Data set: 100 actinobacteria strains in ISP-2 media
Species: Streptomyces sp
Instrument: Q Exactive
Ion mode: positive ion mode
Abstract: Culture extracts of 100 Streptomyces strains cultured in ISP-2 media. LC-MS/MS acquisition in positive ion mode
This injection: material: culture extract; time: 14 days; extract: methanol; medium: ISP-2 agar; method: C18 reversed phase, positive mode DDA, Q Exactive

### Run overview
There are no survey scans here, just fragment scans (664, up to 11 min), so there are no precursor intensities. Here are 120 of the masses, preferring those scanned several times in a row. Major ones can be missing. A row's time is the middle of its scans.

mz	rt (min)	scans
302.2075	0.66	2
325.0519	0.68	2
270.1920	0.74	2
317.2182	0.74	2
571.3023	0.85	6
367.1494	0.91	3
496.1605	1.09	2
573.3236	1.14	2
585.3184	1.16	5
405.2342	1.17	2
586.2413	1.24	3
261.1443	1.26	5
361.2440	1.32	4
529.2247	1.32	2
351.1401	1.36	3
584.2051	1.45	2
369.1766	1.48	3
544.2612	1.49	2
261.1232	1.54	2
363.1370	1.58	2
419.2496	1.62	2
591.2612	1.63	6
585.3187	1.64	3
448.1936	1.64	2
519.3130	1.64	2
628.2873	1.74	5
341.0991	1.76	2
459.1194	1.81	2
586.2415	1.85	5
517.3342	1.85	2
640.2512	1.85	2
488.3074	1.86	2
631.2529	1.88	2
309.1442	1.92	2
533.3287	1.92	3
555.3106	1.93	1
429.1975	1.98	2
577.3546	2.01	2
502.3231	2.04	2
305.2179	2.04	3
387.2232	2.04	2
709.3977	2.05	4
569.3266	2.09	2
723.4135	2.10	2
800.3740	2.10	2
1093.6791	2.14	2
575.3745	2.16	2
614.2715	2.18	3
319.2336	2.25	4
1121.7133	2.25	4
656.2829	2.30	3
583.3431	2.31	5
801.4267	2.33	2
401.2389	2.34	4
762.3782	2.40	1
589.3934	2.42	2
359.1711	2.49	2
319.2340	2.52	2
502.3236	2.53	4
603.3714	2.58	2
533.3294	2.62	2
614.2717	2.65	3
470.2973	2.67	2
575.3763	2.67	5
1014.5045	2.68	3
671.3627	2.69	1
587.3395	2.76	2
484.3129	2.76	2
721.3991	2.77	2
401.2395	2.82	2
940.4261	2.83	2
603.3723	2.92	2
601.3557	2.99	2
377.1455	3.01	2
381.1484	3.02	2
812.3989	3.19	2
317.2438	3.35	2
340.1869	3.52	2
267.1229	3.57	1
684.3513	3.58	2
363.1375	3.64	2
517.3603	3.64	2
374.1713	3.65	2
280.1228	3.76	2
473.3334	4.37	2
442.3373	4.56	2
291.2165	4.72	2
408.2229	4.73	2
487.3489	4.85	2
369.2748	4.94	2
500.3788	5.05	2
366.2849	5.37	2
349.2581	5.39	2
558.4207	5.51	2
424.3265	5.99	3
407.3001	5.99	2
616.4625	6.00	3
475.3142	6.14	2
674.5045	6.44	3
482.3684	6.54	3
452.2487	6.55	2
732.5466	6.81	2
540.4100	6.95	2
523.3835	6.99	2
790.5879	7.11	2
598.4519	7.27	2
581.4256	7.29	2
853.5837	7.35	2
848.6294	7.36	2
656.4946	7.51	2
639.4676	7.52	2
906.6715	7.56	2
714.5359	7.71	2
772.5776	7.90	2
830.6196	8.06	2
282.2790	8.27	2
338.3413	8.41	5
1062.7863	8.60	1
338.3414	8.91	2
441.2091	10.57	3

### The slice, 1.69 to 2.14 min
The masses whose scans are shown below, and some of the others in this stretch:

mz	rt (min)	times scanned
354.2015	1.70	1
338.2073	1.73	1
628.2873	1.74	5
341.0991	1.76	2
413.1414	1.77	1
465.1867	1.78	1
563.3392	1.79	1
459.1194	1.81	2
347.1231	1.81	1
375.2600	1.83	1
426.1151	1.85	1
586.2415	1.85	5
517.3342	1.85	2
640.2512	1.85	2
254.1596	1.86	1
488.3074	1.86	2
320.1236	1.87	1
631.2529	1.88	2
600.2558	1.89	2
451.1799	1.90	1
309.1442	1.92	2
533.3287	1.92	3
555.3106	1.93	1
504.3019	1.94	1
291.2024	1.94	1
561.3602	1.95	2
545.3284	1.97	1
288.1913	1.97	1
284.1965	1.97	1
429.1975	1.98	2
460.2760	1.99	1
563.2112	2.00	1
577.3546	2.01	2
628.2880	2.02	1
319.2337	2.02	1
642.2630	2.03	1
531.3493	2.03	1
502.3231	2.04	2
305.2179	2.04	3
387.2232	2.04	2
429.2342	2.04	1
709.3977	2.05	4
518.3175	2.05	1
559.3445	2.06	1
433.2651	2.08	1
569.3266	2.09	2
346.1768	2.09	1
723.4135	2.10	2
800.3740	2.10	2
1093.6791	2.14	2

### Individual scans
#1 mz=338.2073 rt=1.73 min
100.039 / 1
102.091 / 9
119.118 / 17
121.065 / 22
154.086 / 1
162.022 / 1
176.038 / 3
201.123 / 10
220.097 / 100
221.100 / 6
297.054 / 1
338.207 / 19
Ion C17H28N3O4+, likely [M+H]+ of C17H27N3O4; structure open. Estimated probability 0.92.
Chance of each structure for C17H27N3O4 [M+H]+:
NCCCCCN(O)C(=O)CCC(=O)NCCc1ccc(O)cc1 (in silico) 18%
not listed 82%
Peak assignments:
338.207 = C17H28N3O4+ (precursor)
220.097 = C12H14NO3+
201.123 = C9H17N2O3+
121.065 = C8H9O+
119.118 = C5H15N2O+
102.091 = C5H12NO+

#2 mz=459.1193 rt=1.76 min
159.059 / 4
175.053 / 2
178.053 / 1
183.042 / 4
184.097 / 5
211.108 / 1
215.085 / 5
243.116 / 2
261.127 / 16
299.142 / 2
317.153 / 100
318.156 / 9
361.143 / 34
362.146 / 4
Ion C15H28N2O10PS+, likely [M+H]+ of C15H27N2O10PS; structure open. Estimated probability 0.91. Likely class: Carboxylic acids and derivatives.
Chance of each structure for C15H27N2O10PS [M+H]+:
CC(C(=O)O)C(=O)SCCNC(=O)CCNC(=O)C(O)C(C)(C)COP(=O)(O)O 17%
not listed 83%
Peak assignments:
361.143 = C15H25N2O6S+ loss of H3PO4
317.153 = C14H25N2O4S+
261.127 = C11H21N2O3S+
215.085 = C9H15N2O2S+
184.097 = C9H14NO3+
183.042 = C5H12O5P+
159.059 = C6H11N2OS+

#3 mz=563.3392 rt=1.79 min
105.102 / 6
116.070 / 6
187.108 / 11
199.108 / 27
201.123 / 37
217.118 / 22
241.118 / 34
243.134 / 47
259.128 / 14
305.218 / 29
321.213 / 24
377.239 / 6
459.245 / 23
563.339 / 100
Ion C24H47N6O9+, likely [M+H]+ of C24H46N6O9; structure open. Estimated probability 0.98.
Peak assignments:
563.339 = C24H47N6O9+ (precursor)
459.245 = C20H35N4O8+
377.239 = C16H33N4O6+
321.213 = C13H29N4O5+
305.218 = C13H29N4O4+
259.128 = C11H19N2O5+
243.134 = C11H19N2O4+
241.118 = C11H17N2O4+
217.118 = C9H17N2O4+
201.123 = C9H17N2O3+
199.108 = C9H15N2O3+
187.108 = C8H15N2O3+
116.070 = C5H10NO2+
105.102 = C4H13N2O+

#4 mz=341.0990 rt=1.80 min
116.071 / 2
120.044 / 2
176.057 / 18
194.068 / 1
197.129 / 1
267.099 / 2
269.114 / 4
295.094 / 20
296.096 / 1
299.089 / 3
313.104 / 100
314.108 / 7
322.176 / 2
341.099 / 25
Tentatively Nc1nc2ncc(CN(C=O)c3ccc(C(=O)O)cc3)nc2c(=O)[nH]1 (C15H12N6O4, [M+H]+). Estimated probability 0.55.
Chance of each structure for C15H12N6O4 [M+H]+:
Nc1nc2ncc(CN(C=O)c3ccc(C(=O)O)cc3)nc2c(=O)[nH]1 55%
Nc1nc2ncc(CNc3ccc(C(=O)C(=O)O)cc3)nc2c(=O)[nH]1 5%
not listed 40%
Peak assignments:
341.099 = C15H13N6O4+ (precursor)
313.104 = C14H13N6O3+ loss of CO
295.094 = C14H11N6O2+ loss of CH2O2
269.114 = C13H13N6O+ loss of C2O3
176.057 = C7H6N5O+

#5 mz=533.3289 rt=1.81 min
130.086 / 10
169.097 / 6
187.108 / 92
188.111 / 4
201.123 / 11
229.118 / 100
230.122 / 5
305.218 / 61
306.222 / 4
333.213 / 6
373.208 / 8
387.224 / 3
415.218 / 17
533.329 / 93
Ion C23H45N6O8+, likely [M+H]+ of C23H44N6O8; structure open. Estimated probability 0.96.
Peak assignments:
533.329 = C23H45N6O8+ (precursor)
415.218 = C18H31N4O7+
373.208 = C16H29N4O6+
333.213 = C14H29N4O5+
305.218 = C13H29N4O4+
229.118 = C10H17N2O4+
201.123 = C9H17N2O3+
187.108 = C8H15N2O3+
169.097 = C8H13N2O2+
130.086 = C6H12NO2+

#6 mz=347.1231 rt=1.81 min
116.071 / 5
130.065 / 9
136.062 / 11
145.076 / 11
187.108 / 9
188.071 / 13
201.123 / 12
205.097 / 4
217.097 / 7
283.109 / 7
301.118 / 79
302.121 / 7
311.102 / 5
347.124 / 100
Ion C17H19N2O6+, likely [M+H]+ of C17H18N2O6; structure open. Estimated probability 0.88.
Peak assignments:
347.124 = C17H19N2O6+ (precursor)
311.102 = C17H15N2O4+ loss of 2 H2O
301.118 = C16H17N2O4+ loss of CH2O2
217.097 = C12H13N2O2+
205.097 = C11H13N2O2+
188.071 = C11H10NO2+
145.076 = C9H9N2+
130.065 = C9H8N+
116.071 = C5H10NO2+

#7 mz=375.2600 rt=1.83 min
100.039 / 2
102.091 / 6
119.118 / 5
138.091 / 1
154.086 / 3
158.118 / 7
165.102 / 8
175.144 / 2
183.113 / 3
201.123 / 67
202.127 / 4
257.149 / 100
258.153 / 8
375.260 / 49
Ion C17H35N4O5+, likely [M+H]+ of C17H34N4O5; structure open. Estimated probability 0.95.
Chance of each structure for C17H34N4O5 [M+H]+:
CCC(=O)N(O)CCCCCNC(=O)CCC(=O)N(O)CCCCCN (in silico) 19%
not listed 81%
Peak assignments:
375.260 = C17H35N4O5+ (precursor)
257.149 = C12H21N2O4+
201.123 = C9H17N2O3+
165.102 = C9H13N2O+
158.118 = C8H16NO2+
119.118 = C5H15N2O+
102.091 = C5H12NO+

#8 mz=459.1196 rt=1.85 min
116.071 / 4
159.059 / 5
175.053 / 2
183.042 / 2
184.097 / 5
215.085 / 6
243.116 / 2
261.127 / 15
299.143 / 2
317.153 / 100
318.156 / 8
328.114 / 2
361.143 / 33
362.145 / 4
Ion C15H28N2O10PS+, likely [M+H]+ of C15H27N2O10PS; structure open. Estimated probability 0.91. Likely class: Carboxylic acids and derivatives.
Chance of each structure for C15H27N2O10PS [M+H]+:
CC(C(=O)O)C(=O)SCCNC(=O)CCNC(=O)C(O)C(C)(C)COP(=O)(O)O 17%
not listed 83%
Peak assignments:
361.143 = C15H25N2O6S+ loss of H3PO4
317.153 = C14H25N2O4S+
261.127 = C11H21N2O3S+
215.085 = C9H15N2O2S+
184.097 = C9H14NO3+
159.059 = C6H11N2OS+

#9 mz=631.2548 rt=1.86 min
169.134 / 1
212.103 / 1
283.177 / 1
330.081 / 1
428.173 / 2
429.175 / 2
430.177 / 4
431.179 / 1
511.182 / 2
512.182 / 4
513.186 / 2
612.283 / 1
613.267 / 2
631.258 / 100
By mass alone: 169.134 C9H17N2O+. Formula: undetermined. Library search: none.

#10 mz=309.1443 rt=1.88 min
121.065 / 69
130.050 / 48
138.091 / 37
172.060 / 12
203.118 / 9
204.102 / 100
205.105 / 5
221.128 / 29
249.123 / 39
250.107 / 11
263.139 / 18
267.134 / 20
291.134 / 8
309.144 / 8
Ion C15H21N2O5+, likely [M+H]+ of C15H20N2O5; structure open. Estimated probability 0.99.
Chance of each structure for C15H20N2O5 [M+H]+:
CC(=O)NC(CCC(=O)NCCc1ccc(O)cc1)C(=O)O (in silico) 15%
CC(=O)NC(CCC(=O)O)C(=O)NCCc1ccc(O)cc1 9%
not listed 76%
Peak assignments:
309.144 = C15H21N2O5+ (precursor)
291.134 = C15H19N2O4+ loss of H2O
267.134 = C13H19N2O4+ loss of C2H2O
263.139 = C14H19N2O3+ loss of CH2O2
250.107 = C13H16NO4+ loss of C2H5NO
249.123 = C13H17N2O3+ loss of C2H4O2
221.128 = C12H17N2O2+ loss of C3H4O3
204.102 = C12H14NO2+
203.118 = C12H15N2O+
172.060 = C7H10NO4+
138.091 = C8H12NO+
130.050 = C5H8NO3+
121.065 = C8H9O+

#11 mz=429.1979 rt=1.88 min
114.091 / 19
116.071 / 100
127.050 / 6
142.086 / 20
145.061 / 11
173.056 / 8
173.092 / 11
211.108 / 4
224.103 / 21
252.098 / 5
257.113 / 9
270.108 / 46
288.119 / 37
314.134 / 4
Ion C18H29N4O8+, likely [M+H]+ of C18H28N4O8; structure open. Estimated probability 0.99. Likely class: Polypeptides.
Peak assignments:
288.119 = C11H18N3O6+
270.108 = C11H16N3O5+
257.113 = C11H17N2O5+
252.098 = C11H14N3O4+
224.103 = C10H14N3O3+
211.108 = C10H15N2O3+
173.092 = C7H13N2O3+
173.056 = C6H9N2O4+
145.061 = C5H9N2O3+
142.086 = C7H12NO2+
127.050 = C5H7N2O2+
116.071 = C5H10NO2+
114.091 = C6H12NO+

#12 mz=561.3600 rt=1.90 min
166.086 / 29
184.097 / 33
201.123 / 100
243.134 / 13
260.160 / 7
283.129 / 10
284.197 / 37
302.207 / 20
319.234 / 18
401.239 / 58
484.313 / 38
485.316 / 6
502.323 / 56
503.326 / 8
[M+H]+ of C25H48N6O8; probably deferoxamine, CC(=O)N(O)CCCCCNC(=O)CCC(=O)N(O)CCCCCNC(=O)CCC(=O)N(O)CCCCCN or a near isomer. Estimated probability 0.85. Likely class: Fatty Acyls.
Chance of each structure for C25H48N6O8 [M+H]+:
deferoxamine, CC(=O)N(O)CCCCCNC(=O)CCC(=O)N(O)CCCCCNC(=O)CCC(=O)N(O)CCCCCN 24%
not listed 76%
Peak assignments:
502.323 = C23H44N5O7+ loss of C2H5NO
484.313 = C23H42N5O6+ loss of C2H7NO2
401.239 = C18H33N4O6+
319.234 = C14H31N4O4+
302.207 = C14H28N3O4+
284.197 = C14H26N3O3+
283.129 = C13H19N2O5+
260.160 = C11H22N3O4+
243.134 = C11H19N2O4+
201.123 = C9H17N2O3+
184.097 = C9H14NO3+
166.086 = C9H12NO2+

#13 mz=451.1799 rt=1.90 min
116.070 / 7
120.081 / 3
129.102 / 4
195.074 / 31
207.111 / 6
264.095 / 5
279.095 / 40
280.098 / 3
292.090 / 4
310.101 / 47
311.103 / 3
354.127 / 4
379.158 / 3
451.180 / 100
Comes out with scan 11, and together they fit one molecule, C18H28N4O8, as [M+H]+ there and [M+Na]+ here. From this scan alone: By mass alone: 129.102 C6H13N2O+, 120.081 C8H10N+, 116.070 C5H10NO2+. Ranked ion formulas (unconfirmed): C18H28N4NaO8+ 0.16. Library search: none.

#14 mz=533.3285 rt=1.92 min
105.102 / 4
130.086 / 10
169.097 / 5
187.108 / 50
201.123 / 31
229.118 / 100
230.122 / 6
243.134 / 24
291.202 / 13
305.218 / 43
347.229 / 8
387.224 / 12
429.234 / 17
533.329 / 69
Ion C23H45N6O8+, likely [M+H]+ of C23H44N6O8; structure open. Estimated probability 1.00.
Peak assignments:
533.329 = C23H45N6O8+ (precursor)
429.234 = C19H33N4O7+
387.224 = C17H31N4O6+
347.229 = C15H31N4O5+
305.218 = C13H29N4O4+
291.202 = C12H27N4O4+
243.134 = C11H19N2O4+
229.118 = C10H17N2O4+
201.123 = C9H17N2O3+
187.108 = C8H15N2O3+
169.097 = C8H13N2O2+
130.086 = C6H12NO2+
105.102 = C4H13N2O+

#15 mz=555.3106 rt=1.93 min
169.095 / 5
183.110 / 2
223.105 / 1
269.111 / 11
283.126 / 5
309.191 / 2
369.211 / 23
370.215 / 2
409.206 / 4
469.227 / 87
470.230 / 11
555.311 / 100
Appears at about the same time as scan 5, and together they fit one molecule, C23H44N6O8, as [M+H]+ there and [M+Na]+ here. That would make the ion C23H44N6NaO8+.
Peak assignments:
555.311 = C23H44N6NaO8+ (precursor)
469.227 = C19H34N4NaO8+ loss of C4H10N2
409.206 = C17H30N4NaO6+
369.211 = C15H30N4NaO5+
283.126 = C11H20N2NaO5+
269.111 = C10H18N2NaO5+
169.095 = C6H14N2NaO2+

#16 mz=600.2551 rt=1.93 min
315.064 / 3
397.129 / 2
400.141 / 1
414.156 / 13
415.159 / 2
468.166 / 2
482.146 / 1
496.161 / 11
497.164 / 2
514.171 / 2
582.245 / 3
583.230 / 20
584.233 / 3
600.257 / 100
Neutral losses: NH3 to 583.230, H2O to 582.245. Ranked ion formulas (unconfirmed): C30H38N3O10+ 0.71. If right, neutral C30H37N3O10, [M+H]+. If C30H38N3O10+: fragments: 583.230 C30H35N2O10+, 582.245 C30H36N3O9+, 514.171 C26H28NO10+, 496.161 C26H26NO9+, 482.146 C25H24NO9+, 468.166 C25H26NO8+, 414.156 C22H24NO7+, 400.141 C21H22NO7+, 397.129 C22H21O7+. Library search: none.

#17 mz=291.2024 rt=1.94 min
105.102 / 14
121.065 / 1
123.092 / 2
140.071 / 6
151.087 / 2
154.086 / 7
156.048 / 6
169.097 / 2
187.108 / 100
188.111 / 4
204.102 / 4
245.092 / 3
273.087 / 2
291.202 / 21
By mass alone: 154.086 C8H12NO2+, 140.071 C7H10NO2+, 105.102 C4H13N2O+. Ranked ion formulas (unconfirmed): C12H27N4O4+ 0.44. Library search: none.

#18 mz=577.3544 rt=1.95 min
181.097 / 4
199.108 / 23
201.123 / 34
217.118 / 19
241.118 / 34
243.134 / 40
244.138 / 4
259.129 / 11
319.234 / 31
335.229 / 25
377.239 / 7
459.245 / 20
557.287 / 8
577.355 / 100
Ion C25H49N6O9+, likely [M+H]+ of C25H48N6O9; structure open. Estimated probability 0.99.
Peak assignments:
577.355 = C25H49N6O9+ (precursor)
459.245 = C20H35N4O8+
377.239 = C16H33N4O6+
335.229 = C14H31N4O5+
319.234 = C14H31N4O4+
259.129 = C11H19N2O5+
243.134 = C11H19N2O4+
241.118 = C11H17N2O4+
217.118 = C9H17N2O4+
201.123 = C9H17N2O3+
199.108 = C9H15N2O3+
181.097 = C9H13N2O2+

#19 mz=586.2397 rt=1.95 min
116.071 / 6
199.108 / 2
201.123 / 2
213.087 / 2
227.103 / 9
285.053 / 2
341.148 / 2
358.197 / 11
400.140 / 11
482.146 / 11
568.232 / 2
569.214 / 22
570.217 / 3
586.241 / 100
Neutral losses: NH3 to 569.214. By mass alone: 116.071 C5H10NO2+. Ranked ion formulas (unconfirmed): C30H40N3O5S2+ 0.40. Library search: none.

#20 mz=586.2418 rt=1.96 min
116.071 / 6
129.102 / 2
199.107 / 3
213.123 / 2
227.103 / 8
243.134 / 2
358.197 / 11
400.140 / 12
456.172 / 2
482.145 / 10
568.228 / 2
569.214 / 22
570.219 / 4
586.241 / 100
Level 4: C27H32FN7O7 | [M+H]+.
Peak assignments:
586.241 = C27H33FN7O7+ (precursor)
569.214 = C27H30FN6O7+ loss of NH3
482.145 = C23H21FN5O6+
456.172 = C25H21FN6O2+•
243.134 = C11H19N2O4+
213.123 = C10H17N2O3+
199.107 = C9H15N2O3+
129.102 = C6H13N2O+
116.071 = C5H10NO2+

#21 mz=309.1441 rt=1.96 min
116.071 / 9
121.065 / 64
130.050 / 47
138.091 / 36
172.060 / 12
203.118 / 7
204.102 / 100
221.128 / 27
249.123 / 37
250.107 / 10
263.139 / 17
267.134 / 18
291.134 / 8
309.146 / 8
Ion C15H21N2O5+, likely [M+H]+ of C15H20N2O5; structure open. Estimated probability 0.99.
Chance of each structure for C15H20N2O5 [M+H]+:
CC(=O)NC(CCC(=O)NCCc1ccc(O)cc1)C(=O)O (in silico) 15%
CC(=O)NC(CCC(=O)O)C(=O)NCCc1ccc(O)cc1 9%
not listed 76%
Peak assignments:
309.146 = C15H21N2O5+ (precursor)
291.134 = C15H19N2O4+ loss of H2O
267.134 = C13H19N2O4+ loss of C2H2O
263.139 = C14H19N2O3+ loss of CH2O2
250.107 = C13H16NO4+ loss of C2H5NO
249.123 = C13H17N2O3+ loss of C2H4O2
221.128 = C12H17N2O2+ loss of C3H4O3
204.102 = C12H14NO2+
203.118 = C12H15N2O+
172.060 = C7H10NO4+
138.091 = C8H12NO+
130.050 = C5H8NO3+
121.065 = C8H9O+
116.071 = C5H10NO2+

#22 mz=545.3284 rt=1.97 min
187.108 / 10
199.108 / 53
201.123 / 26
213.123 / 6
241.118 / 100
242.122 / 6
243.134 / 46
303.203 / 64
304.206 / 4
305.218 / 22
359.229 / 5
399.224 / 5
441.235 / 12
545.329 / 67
Ion C24H45N6O8+, likely [M+H]+ of C24H44N6O8; structure open. Estimated probability 0.98. Likely class: Fatty Acyls.
Peak assignments:
545.329 = C24H45N6O8+ (precursor)
441.235 = C20H33N4O7+
399.224 = C18H31N4O6+
359.229 = C16H31N4O5+
305.218 = C13H29N4O4+
303.203 = C13H27N4O4+
243.134 = C11H19N2O4+
241.118 = C11H17N2O4+
213.123 = C10H17N2O3+
201.123 = C9H17N2O3+
199.108 = C9H15N2O3+
187.108 = C8H15N2O3+

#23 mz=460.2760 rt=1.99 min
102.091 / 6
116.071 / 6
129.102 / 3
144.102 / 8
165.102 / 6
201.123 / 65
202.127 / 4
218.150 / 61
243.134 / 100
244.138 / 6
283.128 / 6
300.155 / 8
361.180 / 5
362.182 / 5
Ion C20H38N5O7+, likely [M+H]+ of C20H37N5O7; structure open. Estimated probability 0.94. Likely class: Fatty Acyls.
Chance of each structure for C20H37N5O7 [M+H]+:
CC(=O)N(O)CCCCCNC(=O)CCC(=O)N(O)CCCCCNC(=O)CCC(N)=O (in silico) 18%
not listed 82%
Peak assignments:
362.182 = C17H24N5O4+
300.155 = C13H22N3O5+
283.128 = C13H19N2O5+
243.134 = C11H19N2O4+
218.150 = C9H20N3O3+
201.123 = C9H17N2O3+
165.102 = C9H13N2O+
144.102 = C7H14NO2+
116.071 = C5H10NO2+
102.091 = C5H12NO+

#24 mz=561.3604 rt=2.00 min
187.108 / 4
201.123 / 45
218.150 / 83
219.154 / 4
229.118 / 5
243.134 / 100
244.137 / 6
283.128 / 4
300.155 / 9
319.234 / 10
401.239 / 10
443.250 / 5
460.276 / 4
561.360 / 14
[M+H]+ of C25H48N6O8. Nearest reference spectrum deferoxamine, CC(=O)N(O)CCCCCNC(=O)CCC(=O)N(O)CCCCCNC(=O)CCC(=O)N(O)CCCCCN; the fit is partial, so an isomer is as likely. Compound class: Organic acids and derivatives / Carboxylic acids and derivatives.
Peak assignments:
561.360 = C25H49N6O8+ (precursor)
443.250 = C20H35N4O7+
401.239 = C18H33N4O6+
319.234 = C14H31N4O4+
283.128 = C13H19N2O5+
243.134 = C11H19N2O4+
201.123 = C9H17N2O3+

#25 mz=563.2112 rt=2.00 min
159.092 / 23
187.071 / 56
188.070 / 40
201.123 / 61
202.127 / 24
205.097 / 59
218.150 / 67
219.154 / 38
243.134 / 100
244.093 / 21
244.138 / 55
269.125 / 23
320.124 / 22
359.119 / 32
By mass alone: 159.092 C10H11N2+. Possible markers: 159.092 (tryptophan immonium). Formula: undetermined. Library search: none.

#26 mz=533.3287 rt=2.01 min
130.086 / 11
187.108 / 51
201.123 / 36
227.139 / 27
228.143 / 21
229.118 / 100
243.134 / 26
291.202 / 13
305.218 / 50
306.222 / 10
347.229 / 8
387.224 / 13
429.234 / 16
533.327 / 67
Ion C23H45N6O8+, likely [M+H]+ of C23H44N6O8; structure open. Estimated probability 0.98.
Peak assignments:
533.327 = C23H45N6O8+ (precursor)
429.234 = C19H33N4O7+
387.224 = C17H31N4O6+
347.229 = C15H31N4O5+
305.218 = C13H29N4O4+
291.202 = C12H27N4O4+
243.134 = C11H19N2O4+
229.118 = C10H17N2O4+
227.139 = C11H19N2O3+
201.123 = C9H17N2O3+
187.108 = C8H15N2O3+
130.086 = C6H12NO2+

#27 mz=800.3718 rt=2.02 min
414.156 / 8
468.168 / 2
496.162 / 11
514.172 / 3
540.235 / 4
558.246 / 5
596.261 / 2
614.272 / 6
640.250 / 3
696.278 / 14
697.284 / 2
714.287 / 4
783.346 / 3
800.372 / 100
Neutral losses: NH3 to 783.346. Formula: undetermined. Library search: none.

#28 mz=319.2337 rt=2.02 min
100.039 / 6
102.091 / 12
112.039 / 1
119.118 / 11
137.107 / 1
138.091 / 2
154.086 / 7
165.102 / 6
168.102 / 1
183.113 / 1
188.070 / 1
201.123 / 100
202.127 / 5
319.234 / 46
Ion C14H31N4O4+, likely [M+H]+ of C14H30N4O4; structure open. Estimated probability 0.91.
Chance of each structure for C14H30N4O4 [M+H]+:
NCCCCCN(O)C(=O)CCC(=O)NCCCCCNO (in silico) 15%
NCCCCCN(O)C(=O)CCC(=O)N(O)CCCCCN (in silico) 6%
not listed 79%
Peak assignments:
319.234 = C14H31N4O4+ (precursor)
201.123 = C9H17N2O3+
165.102 = C9H13N2O+
154.086 = C8H12NO2+
119.118 = C5H15N2O+
102.091 = C5H12NO+
100.039 = C4H6NO2+

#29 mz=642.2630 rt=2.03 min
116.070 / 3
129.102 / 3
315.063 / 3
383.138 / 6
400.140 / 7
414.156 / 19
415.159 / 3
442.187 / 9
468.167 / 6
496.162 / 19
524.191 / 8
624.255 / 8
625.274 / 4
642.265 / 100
Neutral losses: H2O to 624.255. By mass alone: 129.102 C6H13N2O+, 116.070 C5H10NO2+. Ranked ion formulas (unconfirmed): C34H34F2N7O4+ 0.45; C31H35F3N7O5+ 0.45; C32H40N3O11+ 0.10. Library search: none.

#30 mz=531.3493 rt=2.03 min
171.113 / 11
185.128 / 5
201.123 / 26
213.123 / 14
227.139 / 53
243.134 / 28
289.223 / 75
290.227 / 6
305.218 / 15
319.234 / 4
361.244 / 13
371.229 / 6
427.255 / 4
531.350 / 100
Ion C24H47N6O7+, likely [M+H]+ of C24H46N6O7; structure open. Estimated probability 0.98. Likely class: Fatty Acyls.
Chance of each structure for C24H46N6O7 [M+H]+:
CC(=O)NCCCCCNC(=O)CCC(=O)N(O)CCCCCNC(=O)CCC(=O)N(O)CCCCN (in silico) 7%
CC(=O)N(O)CCCCCNC(=O)CCC(=O)N(O)CCCCCNC(=O)CCC(=O)NCCCCN (in silico) 5%
not listed 88%
Peak assignments:
531.350 = C24H47N6O7+ (precursor)
427.255 = C20H35N4O6+
371.229 = C17H31N4O5+
361.244 = C16H33N4O5+
319.234 = C14H31N4O4+
305.218 = C13H29N4O4+
289.223 = C13H29N4O3+
243.134 = C11H19N2O4+
227.139 = C11H19N2O3+
213.123 = C10H17N2O3+
201.123 = C9H17N2O3+
185.128 = C9H17N2O2+
171.113 = C8H15N2O2+

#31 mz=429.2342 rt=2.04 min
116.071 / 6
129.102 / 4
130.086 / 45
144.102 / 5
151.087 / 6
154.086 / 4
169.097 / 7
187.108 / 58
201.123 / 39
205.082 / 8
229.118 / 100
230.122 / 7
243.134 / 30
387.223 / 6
Ion C19H33N4O7+, likely [M+H]+ of C19H32N4O7; structure open. Estimated probability 0.74.
Peak assignments:
387.223 = C17H31N4O6+ loss of C2H2O
243.134 = C11H19N2O4+
229.118 = C10H17N2O4+
205.082 = C7H13N2O5+
201.123 = C9H17N2O3+
187.108 = C8H15N2O3+
169.097 = C8H13N2O2+
154.086 = C8H12NO2+
151.087 = C8H11N2O+
144.102 = C7H14NO2+
130.086 = C6H12NO2+
129.102 = C6H13N2O+
116.071 = C5H10NO2+

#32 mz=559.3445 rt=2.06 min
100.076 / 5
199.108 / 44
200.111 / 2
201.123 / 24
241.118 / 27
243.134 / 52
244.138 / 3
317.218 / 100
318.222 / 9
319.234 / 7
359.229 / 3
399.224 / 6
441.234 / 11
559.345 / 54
Comes out with scan 18, and the two masses fit one molecule, C25H48N6O9, as [M+H]+ there and [M+H-H2O]+ here. Without that clue: Level 3: C25H46N6O8 | [M+H]+ | CC(=O)N(O)CCCCCNC(=O)CCC(=O)N(O)CCCCCNC(=O)CCC(=O)NCCCCNC=O or isomer.
Peak assignments:
559.345 = C25H47N6O8+ (precursor)
441.234 = C20H33N4O7+
399.224 = C18H31N4O6+
359.229 = C16H31N4O5+
319.234 = C14H31N4O4+
317.218 = C14H29N4O4+
243.134 = C11H19N2O4+
241.118 = C11H17N2O4+

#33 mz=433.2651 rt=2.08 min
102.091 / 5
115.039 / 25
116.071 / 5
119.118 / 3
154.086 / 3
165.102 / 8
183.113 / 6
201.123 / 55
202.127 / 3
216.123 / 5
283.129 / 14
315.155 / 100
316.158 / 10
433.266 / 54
Ion C19H37N4O7+, likely [M+H]+ of C19H36N4O7; structure open. Estimated probability 0.99. Likely class: Fatty Acyls.
Peak assignments:
433.266 = C19H37N4O7+ (precursor)
315.155 = C14H23N2O6+
216.123 = C10H18NO4+
201.123 = C9H17N2O3+
183.113 = C9H15N2O2+
165.102 = C9H13N2O+
116.071 = C5H10NO2+
115.039 = C5H7O3+
102.091 = C5H12NO+

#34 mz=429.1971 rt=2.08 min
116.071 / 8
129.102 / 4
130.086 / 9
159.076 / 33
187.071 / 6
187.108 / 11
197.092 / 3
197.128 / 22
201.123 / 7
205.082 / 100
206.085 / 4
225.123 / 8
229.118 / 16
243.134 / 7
Ion C18H29N4O8+, likely [M+H]+ of C18H28N4O8; structure open. Estimated probability 0.95.
Peak assignments:
243.134 = C11H19N2O4+
229.118 = C10H17N2O4+
225.123 = C11H17N2O3+
205.082 = C7H13N2O5+
201.123 = C9H17N2O3+
197.128 = C10H17N2O2+
187.108 = C8H15N2O3+
187.071 = C7H11N2O4+
159.076 = C6H11N2O3+
130.086 = C6H12NO2+
116.071 = C5H10NO2+

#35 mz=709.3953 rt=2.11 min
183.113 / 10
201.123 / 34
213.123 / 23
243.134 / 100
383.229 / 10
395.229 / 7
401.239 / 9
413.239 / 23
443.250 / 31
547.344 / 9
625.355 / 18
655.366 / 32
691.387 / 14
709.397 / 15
Neutral losses: H2O to 691.387, 3 H2O to 655.366. Formula: undetermined. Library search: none.

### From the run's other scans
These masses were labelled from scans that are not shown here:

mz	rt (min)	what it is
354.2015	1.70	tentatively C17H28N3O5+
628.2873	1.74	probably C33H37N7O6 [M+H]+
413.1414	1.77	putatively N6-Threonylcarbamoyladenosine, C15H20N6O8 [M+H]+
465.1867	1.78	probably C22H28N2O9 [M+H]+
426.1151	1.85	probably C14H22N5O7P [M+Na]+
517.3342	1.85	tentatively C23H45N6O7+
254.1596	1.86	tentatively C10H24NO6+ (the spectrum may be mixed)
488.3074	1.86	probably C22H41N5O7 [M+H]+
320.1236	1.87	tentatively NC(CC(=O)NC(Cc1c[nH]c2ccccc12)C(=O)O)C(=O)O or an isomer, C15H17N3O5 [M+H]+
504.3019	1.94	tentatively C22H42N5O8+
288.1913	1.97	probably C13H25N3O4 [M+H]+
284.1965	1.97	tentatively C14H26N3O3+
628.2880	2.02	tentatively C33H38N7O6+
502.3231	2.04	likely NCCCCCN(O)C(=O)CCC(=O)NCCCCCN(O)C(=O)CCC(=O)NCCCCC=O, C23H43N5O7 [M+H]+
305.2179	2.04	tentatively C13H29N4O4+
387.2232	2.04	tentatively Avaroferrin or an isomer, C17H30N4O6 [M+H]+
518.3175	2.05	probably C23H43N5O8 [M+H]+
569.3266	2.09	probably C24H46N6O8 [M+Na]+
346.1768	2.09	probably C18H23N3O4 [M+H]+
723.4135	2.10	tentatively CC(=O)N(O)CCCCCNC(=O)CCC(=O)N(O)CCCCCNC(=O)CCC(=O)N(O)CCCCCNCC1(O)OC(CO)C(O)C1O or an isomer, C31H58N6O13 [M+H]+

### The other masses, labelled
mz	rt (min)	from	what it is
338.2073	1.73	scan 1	probably C17H27N3O4 [M+H]+
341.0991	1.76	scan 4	tentatively Nc1nc2ncc(CN(C=O)c3ccc(C(=O)O)cc3)nc2c(=O)[nH]1, C15H12N6O4 [M+H]+
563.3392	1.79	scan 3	probably C24H46N6O9 [M+H]+
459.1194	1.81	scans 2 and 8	probably C15H27N2O10PS [M+H]+
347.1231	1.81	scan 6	probably C17H18N2O6 [M+H]+
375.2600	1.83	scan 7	probably C17H34N4O5 [M+H]+
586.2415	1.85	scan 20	probably C27H32FN7O7 [M+H]+
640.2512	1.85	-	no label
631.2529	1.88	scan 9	no label
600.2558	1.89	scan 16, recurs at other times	no label (perhaps background, or a peak's tail)
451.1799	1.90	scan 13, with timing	probably [M+Na]+ of the molecule that gives 429.1975 (C18H28N4O8)
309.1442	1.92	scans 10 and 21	probably C15H20N2O5 [M+H]+
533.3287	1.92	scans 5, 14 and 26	probably C23H44N6O8 [M+H]+
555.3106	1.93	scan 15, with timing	probably [M+Na]+ of the molecule that gives 533.3287 (C23H44N6O8)
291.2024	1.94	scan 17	no label
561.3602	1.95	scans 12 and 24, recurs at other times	likely deferoxamine or an isomer, C25H48N6O8 [M+H]+ (perhaps background, or a peak's tail)
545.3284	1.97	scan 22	probably C24H44N6O8 [M+H]+
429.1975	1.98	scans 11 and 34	probably C18H28N4O8 [M+H]+
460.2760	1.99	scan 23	probably C20H37N5O7 [M+H]+
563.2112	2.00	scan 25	no label
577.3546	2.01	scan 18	probably C25H48N6O9 [M+H]+
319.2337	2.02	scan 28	probably C14H30N4O4 [M+H]+
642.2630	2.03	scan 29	no label
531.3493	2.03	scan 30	probably C24H46N6O7 [M+H]+
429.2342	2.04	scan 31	probably C19H32N4O7 [M+H]+
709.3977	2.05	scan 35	no label
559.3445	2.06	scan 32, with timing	tentatively CC(=O)N(O)CCCCCNC(=O)CCC(=O)N(O)CCCCCNC(=O)CCC(=O)NCCCCNC=O or an isomer, C25H46N6O8 [M+H]+, though it may just be [M+H-H2O]+ of the molecule that gives 577.3546 (C25H48N6O9)
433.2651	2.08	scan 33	probably C19H36N4O7 [M+H]+
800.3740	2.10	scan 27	no label
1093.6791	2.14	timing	probably [2M+H]+ of the molecule that gives 569.3266 (C24H46N6O8)

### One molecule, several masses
- At 1.92 min, 2 masses probably come from one molecule, C23H44N6O8: 533.3287 [M+H]+ and 555.3106 [M+Na]+.
- At 1.98 min, 2 masses probably come from one molecule, C18H28N4O8: 429.1975 [M+H]+ and 451.1799 [M+Na]+.
- At 2.09 min, 2 masses probably come from one molecule, C24H46N6O8: 569.3266 [M+Na]+ and 1093.6791 [2M+H]+.